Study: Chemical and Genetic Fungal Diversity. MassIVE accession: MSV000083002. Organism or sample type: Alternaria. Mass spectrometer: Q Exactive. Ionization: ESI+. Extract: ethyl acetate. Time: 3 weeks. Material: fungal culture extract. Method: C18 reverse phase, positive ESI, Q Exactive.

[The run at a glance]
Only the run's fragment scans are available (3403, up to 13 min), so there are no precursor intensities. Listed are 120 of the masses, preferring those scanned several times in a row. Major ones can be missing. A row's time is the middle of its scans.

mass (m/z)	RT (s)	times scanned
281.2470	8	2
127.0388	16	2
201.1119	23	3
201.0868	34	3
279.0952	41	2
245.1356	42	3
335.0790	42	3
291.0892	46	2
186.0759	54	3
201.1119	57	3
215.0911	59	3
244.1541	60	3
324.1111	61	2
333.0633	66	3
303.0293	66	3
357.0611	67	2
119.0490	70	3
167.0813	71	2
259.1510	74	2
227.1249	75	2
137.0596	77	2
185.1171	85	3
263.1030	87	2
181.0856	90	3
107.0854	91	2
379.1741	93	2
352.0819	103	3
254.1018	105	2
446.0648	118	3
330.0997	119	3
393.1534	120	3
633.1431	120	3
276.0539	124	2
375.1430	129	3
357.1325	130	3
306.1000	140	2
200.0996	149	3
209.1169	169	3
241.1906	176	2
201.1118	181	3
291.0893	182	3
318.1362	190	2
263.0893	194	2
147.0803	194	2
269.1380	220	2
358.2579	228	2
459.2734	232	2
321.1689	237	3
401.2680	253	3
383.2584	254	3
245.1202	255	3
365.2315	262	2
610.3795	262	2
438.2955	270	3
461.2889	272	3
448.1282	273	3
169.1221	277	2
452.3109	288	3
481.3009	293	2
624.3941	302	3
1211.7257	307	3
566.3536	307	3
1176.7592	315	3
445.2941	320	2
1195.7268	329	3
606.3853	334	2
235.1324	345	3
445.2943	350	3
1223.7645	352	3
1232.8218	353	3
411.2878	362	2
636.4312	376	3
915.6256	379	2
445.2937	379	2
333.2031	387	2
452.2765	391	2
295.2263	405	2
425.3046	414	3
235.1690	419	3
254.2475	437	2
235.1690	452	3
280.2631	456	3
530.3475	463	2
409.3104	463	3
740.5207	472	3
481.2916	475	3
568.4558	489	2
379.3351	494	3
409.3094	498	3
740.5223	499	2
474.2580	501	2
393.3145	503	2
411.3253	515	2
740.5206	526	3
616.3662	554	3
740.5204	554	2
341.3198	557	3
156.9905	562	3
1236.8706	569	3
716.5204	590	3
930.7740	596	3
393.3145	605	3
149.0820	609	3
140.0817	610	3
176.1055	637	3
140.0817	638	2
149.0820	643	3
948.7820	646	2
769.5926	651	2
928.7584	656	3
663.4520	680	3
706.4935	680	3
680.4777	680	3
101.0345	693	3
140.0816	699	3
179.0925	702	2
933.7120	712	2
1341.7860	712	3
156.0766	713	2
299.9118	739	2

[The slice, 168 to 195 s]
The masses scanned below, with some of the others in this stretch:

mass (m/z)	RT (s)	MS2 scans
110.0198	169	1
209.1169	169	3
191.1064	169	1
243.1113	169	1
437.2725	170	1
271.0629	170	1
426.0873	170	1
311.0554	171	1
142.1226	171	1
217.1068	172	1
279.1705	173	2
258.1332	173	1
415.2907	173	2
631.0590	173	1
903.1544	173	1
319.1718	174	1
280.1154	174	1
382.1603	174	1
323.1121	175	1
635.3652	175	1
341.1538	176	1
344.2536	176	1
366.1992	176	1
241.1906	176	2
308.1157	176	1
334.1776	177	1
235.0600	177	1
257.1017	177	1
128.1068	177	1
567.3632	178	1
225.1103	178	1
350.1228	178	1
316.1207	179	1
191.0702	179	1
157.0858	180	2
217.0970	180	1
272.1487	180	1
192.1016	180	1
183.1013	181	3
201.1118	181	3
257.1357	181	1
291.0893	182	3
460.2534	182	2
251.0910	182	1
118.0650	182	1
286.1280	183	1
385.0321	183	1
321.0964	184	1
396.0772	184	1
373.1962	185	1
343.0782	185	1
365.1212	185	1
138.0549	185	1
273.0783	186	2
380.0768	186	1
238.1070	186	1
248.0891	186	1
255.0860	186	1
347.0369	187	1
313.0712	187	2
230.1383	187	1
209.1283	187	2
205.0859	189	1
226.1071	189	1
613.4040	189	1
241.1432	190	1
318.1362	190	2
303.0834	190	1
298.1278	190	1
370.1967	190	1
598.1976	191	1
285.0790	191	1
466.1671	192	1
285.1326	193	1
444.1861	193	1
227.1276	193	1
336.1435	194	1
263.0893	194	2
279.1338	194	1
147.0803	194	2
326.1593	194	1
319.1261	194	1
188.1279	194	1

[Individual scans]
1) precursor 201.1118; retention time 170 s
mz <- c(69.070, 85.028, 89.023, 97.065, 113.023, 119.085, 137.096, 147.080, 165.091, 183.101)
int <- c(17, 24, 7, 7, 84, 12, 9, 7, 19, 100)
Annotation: Ion formula C10H17O4+; adduct and structure open.
Assigned peaks:
  69.070: C5H9+
  85.028: C4H5O2+
  89.023: C3H5O3+
  97.065: C6H9O+
  113.023: C5H5O3+ (C5H12O lost)
  119.085: C9H11+
  137.096: C9H13O+ (CH2O2 + H2O lost)
  147.080: C10H11O+ (3 H2O lost)
  165.091: C10H13O2+ (2 H2O lost)
  183.101: C10H15O3+ (H2O lost)

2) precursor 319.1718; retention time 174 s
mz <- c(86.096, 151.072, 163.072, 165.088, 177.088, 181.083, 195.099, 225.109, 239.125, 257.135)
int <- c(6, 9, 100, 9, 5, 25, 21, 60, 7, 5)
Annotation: [M+H]+ of C11H22N6O5; a weak lead is COCN(CO)c1nc(NCO)nc(N(COC)COC)n1 or something close to it.
Assigned peaks:
  86.096: C5H12N+
  163.072: C6H7N6+
  165.088: C6H9N6+
  225.109: C8H13N6O2+
  239.125: C9H15N6O2+
  257.135: C9H17N6O3+ (C2H6O2 lost)
Candidates for C11H22N6O5 [M+H]+, with the chance of each:
  COCN(CO)c1nc(NCO)nc(N(COC)COC)n1 (0.30)
  COCNc1nc(N(CO)COC)nc(N(CO)COC)n1 (0.24)
  other (0.46)

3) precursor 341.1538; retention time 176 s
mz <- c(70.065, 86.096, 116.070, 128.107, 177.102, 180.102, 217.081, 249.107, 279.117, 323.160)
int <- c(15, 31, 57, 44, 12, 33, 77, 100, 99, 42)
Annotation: Appears at about the same time as scan 2, and together they fit one molecule, C11H22N6O5, as [M+H]+ there and [M+Na]+ here. [M+Na]+ of C11H22N6O5; a weak lead is COCN(CO)c1nc(NCO)nc(N(COC)COC)n1 or something close to it. Another ion of the same compound would help confirm this.
Assigned peaks:
  70.065: C4H8N+
  86.096: C5H12N+
  116.070: C5H10NO2+
  128.107: C7H14NO+
  217.081: C6H11N5O4+•
  249.107: C8H14N6NaO2+ (C3H8O3 lost)
  279.117: C9H16N6NaO3+ (C2H6O2 lost)

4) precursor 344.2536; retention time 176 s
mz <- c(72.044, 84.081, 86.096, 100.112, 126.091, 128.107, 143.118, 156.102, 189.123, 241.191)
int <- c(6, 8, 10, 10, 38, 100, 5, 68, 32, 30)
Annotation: Tentative composition C17H34N3O4+.
Assigned peaks:
  72.044: C3H6NO+
  84.081: C5H10N+
  86.096: C5H12N+
  100.112: C6H14N+
  126.091: C7H12NO+
  128.107: C7H14NO+
  143.118: C7H15N2O+
  156.102: C8H14NO2+
  189.123: C8H17N2O3+
  241.191: C13H25N2O2+

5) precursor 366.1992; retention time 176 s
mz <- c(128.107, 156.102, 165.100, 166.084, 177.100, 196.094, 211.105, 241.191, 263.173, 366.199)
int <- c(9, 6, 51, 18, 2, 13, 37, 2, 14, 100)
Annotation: Ion C16H29N3NaO5+, likely [M+Na]+ of C16H29N3O5; structure open.
Assigned peaks:
  128.107: C7H14NO+
  156.102: C8H14NO2+
  165.100: C7H14N2NaO+
  166.084: C7H13NNaO2+
  177.100: C8H14N2NaO+
  196.094: C8H15NNaO3+
  211.105: C8H16N2NaO3+
  241.191: C13H25N2O2+
  263.173: C13H24N2NaO2+
  366.199: C16H29N3NaO5+ precursor

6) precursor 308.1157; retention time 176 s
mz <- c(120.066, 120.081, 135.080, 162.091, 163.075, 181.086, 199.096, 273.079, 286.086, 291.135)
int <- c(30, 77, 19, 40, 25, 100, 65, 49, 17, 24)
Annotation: Ion formula C12H22NO6S+; adduct and structure open.
Assigned peaks:
  135.080: C9H11O+
  162.091: C10H12NO+
  163.075: C10H11O2+
  181.086: C10H13O3+
  199.096: C10H15O4+
  273.079: C12H17O5S+ (H2O + NH3 lost)

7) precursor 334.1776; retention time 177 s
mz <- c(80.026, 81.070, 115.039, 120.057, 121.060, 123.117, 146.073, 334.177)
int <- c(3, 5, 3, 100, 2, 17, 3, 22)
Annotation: Ion C16H29ClNO4+, likely [M+H]+ of C16H28ClNO4; structure open.
Assigned peaks:
  81.070: C6H9+
  120.057: C5H11ClN+
  123.117: C9H15+
  334.177: C16H29ClNO4+ precursor
Candidates for C16H28ClNO4 [M+H]+, with the chance of each:
  CC1(C)CC(OC(=O)CCCC(=O)O)CC(C)(C)N1CCCl (in silico) (0.14)
  other (0.86)

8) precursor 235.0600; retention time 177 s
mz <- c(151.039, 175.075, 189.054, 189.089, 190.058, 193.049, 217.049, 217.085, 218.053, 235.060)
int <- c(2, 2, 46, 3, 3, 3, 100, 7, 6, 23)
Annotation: Ion C12H11O5+, likely [M+H]+ of C12H10O5; structure open.
Assigned peaks:
  189.054: C11H9O3+ (CH2O2 lost)
  217.049: C12H9O4+ (H2O lost)
  235.060: C12H11O5+ precursor
Candidates for C12H10O5 [M+H]+, with the chance of each:
  Cc1cc(=O)c2c(CC(=O)O)cc(O)cc2o1 (0.12)
  Anhydrobrazilic Acid, COc1ccc2c(=O)c(CC(=O)O)coc2c1 (0.08)
  6-acetyl-5,7-dihydroxy-2-methylchromen-4-one, CC(=O)c1c(O)cc2oc(C)cc(=O)c2c1O (0.04)
  other (0.76)

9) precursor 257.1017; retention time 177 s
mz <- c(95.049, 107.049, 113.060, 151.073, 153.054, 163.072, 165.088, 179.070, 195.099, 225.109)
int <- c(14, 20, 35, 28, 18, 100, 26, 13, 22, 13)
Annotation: Ion formula C12H17O6+; adduct and structure open. A better scan would help confirm this. Much of the strong signal is not assigned to this ion.

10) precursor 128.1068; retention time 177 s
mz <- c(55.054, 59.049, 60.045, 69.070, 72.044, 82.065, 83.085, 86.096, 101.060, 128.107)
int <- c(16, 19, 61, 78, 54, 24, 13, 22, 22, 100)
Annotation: Ion formula C7H14NO+; adduct and structure open.
Assigned peaks:
  55.054: C4H7+ (C3H7NO lost)
  59.049: C3H7O+ (C4H7N lost)
  60.045: C2H6NO+ (C5H8 lost)
  69.070: C5H9+ (C2H5NO lost)
  72.044: C3H6NO+ (C4H8 lost)
  82.065: C5H8N+ (C2H6O lost)
  83.085: C6H11+ (CH3NO lost)
  86.096: C5H12N+ (C2H2O lost)
  128.107: C7H14NO+ precursor

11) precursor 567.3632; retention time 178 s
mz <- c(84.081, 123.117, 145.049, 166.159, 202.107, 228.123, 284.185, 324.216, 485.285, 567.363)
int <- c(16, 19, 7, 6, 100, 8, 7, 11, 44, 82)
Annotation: Ion C30H51N2O8+, likely [M+H]+ of C30H50N2O8; structure open.
Assigned peaks:
  84.081: C5H10N+
  123.117: C9H15+
  145.049: C6H9O4+
  166.159: C11H20N+
  202.107: C9H16NO4+
  228.123: C11H18NO4+
  284.185: C15H26NO4+
  324.216: C18H30NO4+
  485.285: C24H41N2O8+ (C6H10 lost)
  567.363: C30H51N2O8+ precursor

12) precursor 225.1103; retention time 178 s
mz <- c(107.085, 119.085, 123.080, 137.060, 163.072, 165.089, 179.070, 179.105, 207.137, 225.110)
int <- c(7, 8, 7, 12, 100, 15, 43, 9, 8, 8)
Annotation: Tentative composition C10H18NaO4+. This spectrum alone may not be enough to confirm it.
Assigned peaks:
  107.085: C8H11+
  119.085: C9H11+
  123.080: C8H11O+
  137.060: C8H9O2+
  163.072: C8H12NaO2+ (C2H6O2 lost)
  165.089: C8H14NaO2+ (C2H4O2 lost)
  225.110: C10H18NaO4+ precursor

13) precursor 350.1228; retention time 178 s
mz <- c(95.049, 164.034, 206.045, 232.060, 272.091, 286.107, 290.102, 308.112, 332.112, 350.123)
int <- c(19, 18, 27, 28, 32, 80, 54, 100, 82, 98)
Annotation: Ion C17H20NO7+, likely [M+H]+ of C17H19NO7; structure open.
Assigned peaks:
  95.049: C6H7O+
  164.034: C8H6NO3+
  206.045: C10H8NO4+
  232.060: C12H10NO4+
  272.091: C15H14NO4+ (C2H6O3 lost)
  286.107: C16H16NO4+ (CH2O2 + H2O lost)
  290.102: C15H16NO5+ (C2H4O2 lost)
  308.112: C15H18NO6+ (C2H2O lost)
  332.112: C17H18NO6+ (H2O lost)
  350.123: C17H20NO7+ precursor

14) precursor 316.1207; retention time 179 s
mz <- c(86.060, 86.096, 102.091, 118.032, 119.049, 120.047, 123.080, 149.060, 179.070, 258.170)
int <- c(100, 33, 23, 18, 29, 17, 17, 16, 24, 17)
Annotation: Ion C14H22NO5S+, likely [M+H]+ of C14H21NO5S; structure open.
Assigned peaks:
  86.060: C4H8NO+
  86.096: C5H12N+
  102.091: C5H12NO+
  118.032: C4H8NOS+
  119.049: C8H7O+
  120.047: C4H10NOS+
  123.080: C8H11O+
  149.060: C9H9O2+
  179.070: C10H11O3+

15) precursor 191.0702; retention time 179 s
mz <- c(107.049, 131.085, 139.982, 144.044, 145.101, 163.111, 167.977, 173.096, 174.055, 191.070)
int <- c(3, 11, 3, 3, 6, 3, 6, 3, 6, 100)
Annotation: Small ions: 131.085 C10H11+, 107.049 C7H7O+. Formula: undetermined. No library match.

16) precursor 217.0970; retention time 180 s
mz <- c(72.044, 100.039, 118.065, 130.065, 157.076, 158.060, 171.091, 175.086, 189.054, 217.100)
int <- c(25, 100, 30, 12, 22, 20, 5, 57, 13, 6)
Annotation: Ion formula C12H13N2O2+; adduct and structure open. Likely class: Indoles and derivatives.
Assigned peaks:
  72.044: C3H6NO+
  100.039: C4H6NO2+
  118.065: C8H8N+ (C4H5NO2 lost)
  130.065: C9H8N+ (C3H5NO2 lost)
  157.076: C10H9N2+ (C2H4O2 lost)
  158.060: C10H8NO+ (C2H5NO lost)
  171.091: C11H11N2+ (CH2O2 lost)
  175.086: C10H11N2O+ (C2H2O lost)

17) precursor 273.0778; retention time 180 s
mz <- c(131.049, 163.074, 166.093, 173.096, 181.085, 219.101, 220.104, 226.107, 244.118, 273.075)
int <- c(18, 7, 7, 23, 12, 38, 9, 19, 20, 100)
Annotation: Formula: undetermined. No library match.

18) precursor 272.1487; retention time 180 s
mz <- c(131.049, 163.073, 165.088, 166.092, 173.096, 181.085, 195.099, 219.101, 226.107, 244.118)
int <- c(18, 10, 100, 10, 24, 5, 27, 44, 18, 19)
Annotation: Ion C13H22NO5+, likely [M+NH4]+ of C13H18O5; structure open. Much of the strong signal is not assigned to this ion.

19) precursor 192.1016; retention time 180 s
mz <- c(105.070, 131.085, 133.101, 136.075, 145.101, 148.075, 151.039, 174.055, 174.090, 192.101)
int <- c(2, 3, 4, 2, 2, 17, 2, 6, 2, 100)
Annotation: Ion formula C11H14NO2+; adduct and structure open.
Assigned peaks:
  105.070: C8H9+ (C3H5NO2 lost)
  131.085: C10H11+ (CH3NO2 lost)
  133.101: C10H13+ (CHNO2 lost)
  136.075: C8H10NO+ (C3H4O lost)
  148.075: C9H10NO+ (C2H4O lost)
  174.090: C11H12NO+ (H2O lost)
  192.101: C11H14NO2+ precursor

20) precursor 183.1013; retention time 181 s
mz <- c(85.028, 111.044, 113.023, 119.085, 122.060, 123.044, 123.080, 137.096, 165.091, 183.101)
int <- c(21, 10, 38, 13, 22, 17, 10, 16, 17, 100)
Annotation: Ion C10H15O3+, likely [M+H]+ of C10H14O3; structure open.
Assigned peaks:
  85.028: C4H5O2+ (C6H10O lost)
  111.044: C6H7O2+ (C4H8O lost)
  113.023: C5H5O3+ (C5H10 lost)
  119.085: C9H11+ (CH2O2 + H2O lost)
  123.044: C7H7O2+ (C3H8O lost)
  123.080: C8H11O+ (C2H4O2 lost)
  137.096: C9H13O+ (CH2O2 lost)
  165.091: C10H13O2+ (H2O lost)
  183.101: C10H15O3+ precursor

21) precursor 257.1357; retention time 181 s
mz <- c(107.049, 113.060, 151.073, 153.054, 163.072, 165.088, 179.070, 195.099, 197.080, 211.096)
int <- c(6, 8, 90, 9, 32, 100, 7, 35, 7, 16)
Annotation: Tentative composition C9H17N6O3+.
Assigned peaks:
  163.072: C6H7N6+
  165.088: C6H9N6+ (C3H8O3 lost)
  195.099: C7H11N6O+ (C2H6O2 lost)
Candidates for C9H16N6O3 [M+H]+, with the chance of each:
  COCNc1nc(NCC=O)nc(NCOC)n1 (0.11)
  N-[4,6-bis(methoxymethylamino)-1,3,5-triazin-2-yl]acetamide, COCNc1nc(NCOC)nc(NC(C)=O)n1 (0.05)
  other (0.84)

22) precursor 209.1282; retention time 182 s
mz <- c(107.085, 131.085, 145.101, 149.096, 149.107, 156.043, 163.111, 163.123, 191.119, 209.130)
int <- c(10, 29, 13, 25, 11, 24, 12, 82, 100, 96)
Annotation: Precursor loses CH2O2 to 163.123, C2H4O2 to 149.107. Small ions: 163.123 C10H15N2+, 163.111 C11H15O+, 149.107 C9H13N2+, 149.096 C10H13O+, 145.101 C11H13+, 131.085 C10H11+, 107.085 C8H11+. Formula: undetermined. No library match.

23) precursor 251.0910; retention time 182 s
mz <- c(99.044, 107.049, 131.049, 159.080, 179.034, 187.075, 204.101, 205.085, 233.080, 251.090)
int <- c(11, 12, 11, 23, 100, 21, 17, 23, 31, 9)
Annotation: Ion formula C13H15O5+; adduct and structure open.
Assigned peaks:
  99.044: C5H7O2+
  107.049: C7H7O+
  131.049: C9H7O+
  159.080: C11H11O+ (C2H4O4 lost)
  179.034: C9H7O4+ (C4H8O lost)
  187.075: C12H11O2+ (CH2O2 + H2O lost)
  205.085: C12H13O3+ (CH2O2 lost)
  233.080: C13H13O4+ (H2O lost)
  251.090: C13H15O5+ precursor

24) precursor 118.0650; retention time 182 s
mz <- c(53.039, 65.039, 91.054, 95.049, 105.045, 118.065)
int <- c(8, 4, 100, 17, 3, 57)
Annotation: Ion formula C8H8N+; adduct and structure open. May be an in-source fragment.
Assigned peaks:
  53.039: C4H5+ (C4H3N lost)
  65.039: C5H5+ (C3H3N lost)
  91.054: C7H7+ (HCN lost)
  118.065: C8H8N+ precursor

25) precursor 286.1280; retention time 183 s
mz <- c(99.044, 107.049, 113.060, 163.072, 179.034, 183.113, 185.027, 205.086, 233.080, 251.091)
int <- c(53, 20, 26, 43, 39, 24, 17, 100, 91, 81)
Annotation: Ion C13H20NO6+, likely [M+NH4]+ of C13H16O6; structure open.
Assigned peaks:
  99.044: C5H7O2+
  107.049: C7H7O+
  113.060: C6H9O2+
  205.086: C12H13O3+
  233.080: C13H13O4+ (2 H2O + NH3 lost)
  251.091: C13H15O5+ (H2O + NH3 lost)

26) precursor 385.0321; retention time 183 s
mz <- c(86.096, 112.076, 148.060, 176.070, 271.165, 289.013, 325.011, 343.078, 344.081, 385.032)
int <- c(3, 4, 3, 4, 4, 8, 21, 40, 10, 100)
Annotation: Tentative composition C14H16Cl2N2NaO5+. Another ion of the same compound would help confirm this.

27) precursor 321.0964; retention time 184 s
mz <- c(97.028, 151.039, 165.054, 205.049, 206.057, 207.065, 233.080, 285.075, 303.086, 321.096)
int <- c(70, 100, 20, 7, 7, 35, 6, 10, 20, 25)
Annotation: Ion formula C16H17O7+; adduct and structure open.
Assigned peaks:
  97.028: C5H5O2+
  151.039: C8H7O3+
  165.054: C9H9O3+
  205.049: C11H9O4+
  207.065: C11H11O4+
  233.080: C13H13O4+ (C3H4O3 lost)
  285.075: C16H13O5+ (2 H2O lost)
  303.086: C16H15O6+ (H2O lost)
  321.096: C16H17O7+ precursor

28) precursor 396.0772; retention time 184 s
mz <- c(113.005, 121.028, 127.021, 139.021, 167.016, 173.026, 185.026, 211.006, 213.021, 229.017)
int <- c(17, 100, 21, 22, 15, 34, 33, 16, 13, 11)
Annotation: Probably not a sample metabolite as such: calcium adduct ion, CaC16H22NO6S+.

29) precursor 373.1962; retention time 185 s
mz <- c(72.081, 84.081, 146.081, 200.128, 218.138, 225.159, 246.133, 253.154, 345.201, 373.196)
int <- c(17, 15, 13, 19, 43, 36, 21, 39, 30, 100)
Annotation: Ion C17H29N2O7+, likely [M+H]+ of C17H28N2O7; structure open.
Assigned peaks:
  72.081: C4H10N+
  84.081: C5H10N+
  146.081: C6H12NO3+
  200.128: C10H18NO3+
  218.138: C10H20NO4+
  225.159: C12H21N2O2+
  246.133: C11H20NO5+
  253.154: C13H21N2O3+
  345.201: C16H29N2O6+ (CO lost)
  373.196: C17H29N2O7+ precursor

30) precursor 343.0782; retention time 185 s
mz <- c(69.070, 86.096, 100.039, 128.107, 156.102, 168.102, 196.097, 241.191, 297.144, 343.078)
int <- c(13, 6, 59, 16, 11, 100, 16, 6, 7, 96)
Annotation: Tentative composition C16H16NaO7+. Another ion of the same compound would help confirm this. Much of the strong signal is not assigned to this ion.

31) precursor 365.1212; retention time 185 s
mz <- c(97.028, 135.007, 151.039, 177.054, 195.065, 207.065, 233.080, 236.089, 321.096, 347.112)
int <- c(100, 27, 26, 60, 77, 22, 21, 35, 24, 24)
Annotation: Precursor loses C5H8O4 to 233.080. Small ions: 97.028 C5H5O2+. Candidate ion formulas, none certain: C16H22NaO8+ 0.23; C17H18N4NaO4+ 0.11. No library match.

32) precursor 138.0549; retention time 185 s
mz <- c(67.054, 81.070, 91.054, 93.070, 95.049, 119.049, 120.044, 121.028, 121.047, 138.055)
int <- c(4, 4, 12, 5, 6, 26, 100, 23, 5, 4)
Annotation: Ion formula C7H8NO2+; adduct and structure open.
Assigned peaks:
  67.054: C5H7+ (C2HNO2 lost)
  95.049: C6H7O+ (HNCO lost)
  120.044: C7H6NO+ (H2O lost)
  121.028: C7H5O2+ (NH3 lost)
  138.055: C7H8NO2+ precursor

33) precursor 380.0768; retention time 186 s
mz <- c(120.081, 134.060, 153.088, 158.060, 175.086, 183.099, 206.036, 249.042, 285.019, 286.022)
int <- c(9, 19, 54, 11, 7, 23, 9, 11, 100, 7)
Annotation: Ion C14H20Cl2N3O5+, likely [M+NH4]+ of C14H16Cl2N2O5; structure open.
Assigned peaks:
  120.081: C8H10N+
  134.060: C8H8NO+
  158.060: C10H8NO+
  175.086: C10H11N2O+
  206.036: C11H9ClNO+
  249.042: C12H10ClN2O2+
  285.019: C12H11Cl2N2O2+
Candidates for C14H16Cl2N2O5 [M+NH4]+, with the chance of each:
  CC(=O)OCC(NC(=O)C(Cl)Cl)C(O)c1ccc(C(N)=O)cc1 (in silico) (0.13)
  CC(=O)OCC(NC(=O)C(Cl)Cl)C(O)c1ccc(NC=O)cc1 (in silico) (0.03)
  other (0.84)

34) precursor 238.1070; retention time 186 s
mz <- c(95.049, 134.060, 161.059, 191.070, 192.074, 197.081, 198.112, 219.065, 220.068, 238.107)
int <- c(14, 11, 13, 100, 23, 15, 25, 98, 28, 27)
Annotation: Ion C12H16NO4+, likely [M+H]+ of C12H15NO4; structure open.
Assigned peaks:
  95.049: C6H7O+
  134.060: C8H8NO+
  161.059: C10H9O2+ (C2H7NO2 lost)
  191.070: C11H11O3+ (CH5NO lost)
  197.081: C10H13O4+ (C2H3N lost)
  238.107: C12H16NO4+ precursor

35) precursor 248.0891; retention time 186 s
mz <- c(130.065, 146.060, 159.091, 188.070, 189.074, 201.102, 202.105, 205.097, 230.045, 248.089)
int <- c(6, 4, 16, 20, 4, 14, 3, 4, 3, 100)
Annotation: Ion formula C11H15NNaO4+; adduct and structure open. Another ion of the same compound would help confirm this.

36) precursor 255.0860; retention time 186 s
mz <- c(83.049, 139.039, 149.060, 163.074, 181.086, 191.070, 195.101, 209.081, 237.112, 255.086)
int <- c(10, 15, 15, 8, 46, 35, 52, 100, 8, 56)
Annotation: Ion C12H15O6+, likely [M+H]+ of C12H14O6; structure open.
Assigned peaks:
  83.049: C5H7O+
  139.039: C7H7O3+
  149.060: C9H9O2+
  163.074: C10H11O2+ (C2H4O4 lost)
  181.086: C10H13O3+ (C2H2O3 lost)
  191.070: C11H11O3+ (CH2O2 + H2O lost)
  209.081: C11H13O4+ (CH2O2 lost)
  255.086: C12H15O6+ precursor

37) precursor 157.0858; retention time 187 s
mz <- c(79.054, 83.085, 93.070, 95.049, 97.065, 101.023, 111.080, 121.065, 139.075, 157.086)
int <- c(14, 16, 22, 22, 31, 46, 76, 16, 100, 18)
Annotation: Ion C8H13O3+, likely [M+H]+ of C8H12O3; structure open.
Assigned peaks:
  79.054: C6H7+ (C2H6O3 lost)
  83.085: C6H11+ (C2H2O3 lost)
  93.070: C7H9+ (CH2O2 + H2O lost)
  95.049: C6H7O+ (C2H6O2 lost)
  97.065: C6H9O+ (C2H4O2 lost)
  101.023: C4H5O3+ (C4H8 lost)
  111.080: C7H11O+ (CH2O2 lost)
  121.065: C8H9O+ (2 H2O lost)
  139.075: C8H11O2+ (H2O lost)
  157.086: C8H13O3+ precursor

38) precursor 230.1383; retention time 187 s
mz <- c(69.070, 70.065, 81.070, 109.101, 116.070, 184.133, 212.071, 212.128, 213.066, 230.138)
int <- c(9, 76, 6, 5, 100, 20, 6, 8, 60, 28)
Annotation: Ion C11H20NO4+, likely [M+H]+ of C11H19NO4; structure open. Likely class: Carboxylic acids and derivatives.
Assigned peaks:
  69.070: C5H9+
  70.065: C4H8N+
  81.070: C6H9+
  109.101: C8H13+
  116.070: C5H10NO2+
  184.133: C10H18NO2+ (CH2O2 lost)
  212.128: C11H18NO3+ (H2O lost)
  230.138: C11H20NO4+ precursor
Candidates for C11H19NO4 [M+H]+, with the chance of each:
  CCCC(O)CC(=O)N1CCCC1C(=O)O (in silico) (0.09)
  CC(C)CC(O)C(=O)N1CCCC1C(=O)O (in silico) (0.05)
  other (0.86)

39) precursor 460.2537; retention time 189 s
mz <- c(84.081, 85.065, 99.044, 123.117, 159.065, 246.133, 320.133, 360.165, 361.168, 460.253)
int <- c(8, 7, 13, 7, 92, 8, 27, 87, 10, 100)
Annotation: Ion C22H38NO9+, likely [M+H]+ of C22H37NO9; structure open.
Assigned peaks:
  84.081: C5H10N+
  85.065: C5H9O+
  99.044: C5H7O2+
  123.117: C9H15+
  159.065: C7H11O4+
  246.133: C11H20NO5+
  320.133: C13H22NO8+
  360.165: C16H26NO8+
  460.253: C22H38NO9+ precursor
Candidates for C22H37NO9 [M+H]+, with the chance of each:
  COC(=O)CCC(=O)OCCOC(=O)CCC(=O)OCCN1C(C)(C)CC(O)CC1(C)C (in silico) (0.18)
  other (0.82)

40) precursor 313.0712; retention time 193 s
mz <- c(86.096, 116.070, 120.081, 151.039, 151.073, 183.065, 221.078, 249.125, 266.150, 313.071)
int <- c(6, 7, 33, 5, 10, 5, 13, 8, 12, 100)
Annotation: Small ions: 120.081 C8H10N+, 116.070 C5H10NO2+, 86.096 C5H12N+. Often a marker: 120.081 (phenylalanine immonium), 86.096 (leucine or isoleucine immonium); isomers are possible. Formula: undetermined. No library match.

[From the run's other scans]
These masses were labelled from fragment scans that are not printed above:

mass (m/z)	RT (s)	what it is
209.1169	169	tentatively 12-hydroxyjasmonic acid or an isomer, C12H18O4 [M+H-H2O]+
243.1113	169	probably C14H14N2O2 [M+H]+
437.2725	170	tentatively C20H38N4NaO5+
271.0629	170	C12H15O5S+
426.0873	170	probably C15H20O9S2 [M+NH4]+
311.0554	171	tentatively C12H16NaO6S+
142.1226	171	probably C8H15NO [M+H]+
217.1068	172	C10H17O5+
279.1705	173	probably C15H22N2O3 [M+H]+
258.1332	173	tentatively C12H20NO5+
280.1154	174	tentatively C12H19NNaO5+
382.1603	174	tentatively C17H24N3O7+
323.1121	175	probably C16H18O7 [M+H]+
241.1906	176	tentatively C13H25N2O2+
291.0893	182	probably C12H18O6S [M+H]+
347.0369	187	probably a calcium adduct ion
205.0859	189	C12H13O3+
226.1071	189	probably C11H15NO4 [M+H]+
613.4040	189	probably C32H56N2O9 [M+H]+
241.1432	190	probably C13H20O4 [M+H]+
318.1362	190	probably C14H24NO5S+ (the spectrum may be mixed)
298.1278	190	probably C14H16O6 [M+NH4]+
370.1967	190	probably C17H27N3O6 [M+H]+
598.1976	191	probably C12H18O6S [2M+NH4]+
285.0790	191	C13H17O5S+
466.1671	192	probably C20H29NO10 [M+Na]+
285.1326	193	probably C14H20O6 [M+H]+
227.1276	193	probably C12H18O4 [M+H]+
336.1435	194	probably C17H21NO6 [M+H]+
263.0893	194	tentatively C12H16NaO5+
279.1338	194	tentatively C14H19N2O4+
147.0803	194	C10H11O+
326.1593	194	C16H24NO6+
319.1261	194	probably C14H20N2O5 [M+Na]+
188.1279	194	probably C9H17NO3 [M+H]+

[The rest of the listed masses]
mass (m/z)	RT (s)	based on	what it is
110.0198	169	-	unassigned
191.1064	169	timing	probably [M+H-2H2O]+ of the molecule that gives 209.1169 (tentatively 12-hydroxyjasmonic acid or an isomer)
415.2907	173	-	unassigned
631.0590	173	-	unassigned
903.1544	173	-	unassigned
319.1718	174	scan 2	tentatively COCN(CO)c1nc(NCO)nc(N(COC)COC)n1 or an isomer, C11H22N6O5 [M+H]+, usually a lab contaminant
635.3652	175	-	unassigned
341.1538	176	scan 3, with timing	probably [M+Na]+ of the molecule that gives 319.1718 (tentatively COCN(CO)c1nc(NCO)nc(N(COC)COC)n1 or an isomer), usually a lab contaminant
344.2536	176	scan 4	tentatively C17H34N3O4+
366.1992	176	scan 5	probably C16H29N3O5 [M+Na]+
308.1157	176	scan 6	C12H22NO6S+
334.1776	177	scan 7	probably C16H28ClNO4 [M+H]+
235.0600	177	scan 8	probably C12H10O5 [M+H]+
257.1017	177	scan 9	probably C12H17O6+ (the spectrum may be mixed)
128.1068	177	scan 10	C7H14NO+
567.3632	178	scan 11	probably C30H50N2O8 [M+H]+
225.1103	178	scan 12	tentatively C10H18NaO4+
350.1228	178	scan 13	probably C17H19NO7 [M+H]+
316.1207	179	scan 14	probably C14H21NO5S [M+H]+
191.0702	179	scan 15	unassigned
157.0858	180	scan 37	probably C8H12O3 [M+H]+
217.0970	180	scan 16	C12H13N2O2+
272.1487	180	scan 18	probably C13H18O5 [M+NH4]+ (the spectrum may be mixed)
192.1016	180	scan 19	C11H14NO2+
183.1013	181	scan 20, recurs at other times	probably C10H14O3 [M+H]+ (perhaps background, or a peak's tail)
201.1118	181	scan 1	C10H17O4+
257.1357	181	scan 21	tentatively C9H17N6O3+
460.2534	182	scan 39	probably C22H37NO9 [M+H]+
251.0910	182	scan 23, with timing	probably [M+H-H2O]+ of the molecule that gives 286.1280 (C13H16O6)
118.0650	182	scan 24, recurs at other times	C8H8N+ (perhaps background, or a peak's tail)
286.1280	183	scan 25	probably C13H16O6 [M+NH4]+
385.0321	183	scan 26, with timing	probably [M+Na]+ of the molecule that gives 380.0768 (C14H16Cl2N2O5)
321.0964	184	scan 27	C16H17O7+
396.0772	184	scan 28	probably a calcium adduct ion
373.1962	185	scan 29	probably C17H28N2O7 [M+H]+
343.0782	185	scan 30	tentatively C16H16NaO7+ (the spectrum may be mixed)
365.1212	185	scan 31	unassigned
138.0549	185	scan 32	C7H8NO2+
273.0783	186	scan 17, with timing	probably [M+H-H2O]+ of the molecule that gives 291.0893 (C12H18O6S)
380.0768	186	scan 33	probably C14H16Cl2N2O5 [M+NH4]+
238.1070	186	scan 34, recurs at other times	probably C12H15NO4 [M+H]+ (perhaps background, or a peak's tail)
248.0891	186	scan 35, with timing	probably [M+Na]+ of the molecule that gives 226.1071 (C11H15NO4)
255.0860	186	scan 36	probably C12H14O6 [M+H]+
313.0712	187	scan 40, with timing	probably [M+Na]+ of the molecule that gives 598.1976 (C12H18O6S)
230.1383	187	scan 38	probably C11H19NO4 [M+H]+
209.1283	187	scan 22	unassigned
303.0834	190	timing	probably [M+Na]+ of the molecule that gives 298.1278 (C14H16O6)
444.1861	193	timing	probably [M+H]+ of the molecule that gives 466.1671 (C20H29NO10)

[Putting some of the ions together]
- At 169 s, 2 masses probably come from one molecule, tentatively 12-hydroxyjasmonic acid or an isomer (C12H18O4): 209.1169 [M+H-H2O]+ and 191.1064 [M+H-2H2O]+.
- At 174 s, 2 masses probably come from one molecule, tentatively COCN(CO)c1nc(NCO)nc(N(COC)COC)n1 or an isomer (C11H22N6O5), usually a lab contaminant: 319.1718 [M+H]+ and 341.1538 [M+Na]+.
- At 182 s, 2 masses probably come from one molecule, C12H18O6S: 291.0893 [M+H]+ and 273.0783 [M+H-H2O]+.
- At 183 s, 2 masses probably come from one molecule, C13H16O6: 286.1280 [M+NH4]+ and 251.0910 [M+H-H2O]+.
- At 186 s, 2 masses probably come from one molecule, C14H16Cl2N2O5: 380.0768 [M+NH4]+ and 385.0321 [M+Na]+.
- At 189 s, 2 masses probably come from one molecule, C11H15NO4: 226.1071 [M+H]+ and 248.0891 [M+Na]+.
- At 190 s, 2 masses probably come from one molecule, C14H16O6: 298.1278 [M+NH4]+ and 303.0834 [M+Na]+.
- At 191 s, 2 masses probably come from one molecule, C12H18O6S: 598.1976 [2M+NH4]+ and 313.0712 [M+Na]+.
- At 192 s, 2 masses probably come from one molecule, C20H29NO10: 466.1671 [M+Na]+ and 444.1861 [M+H]+.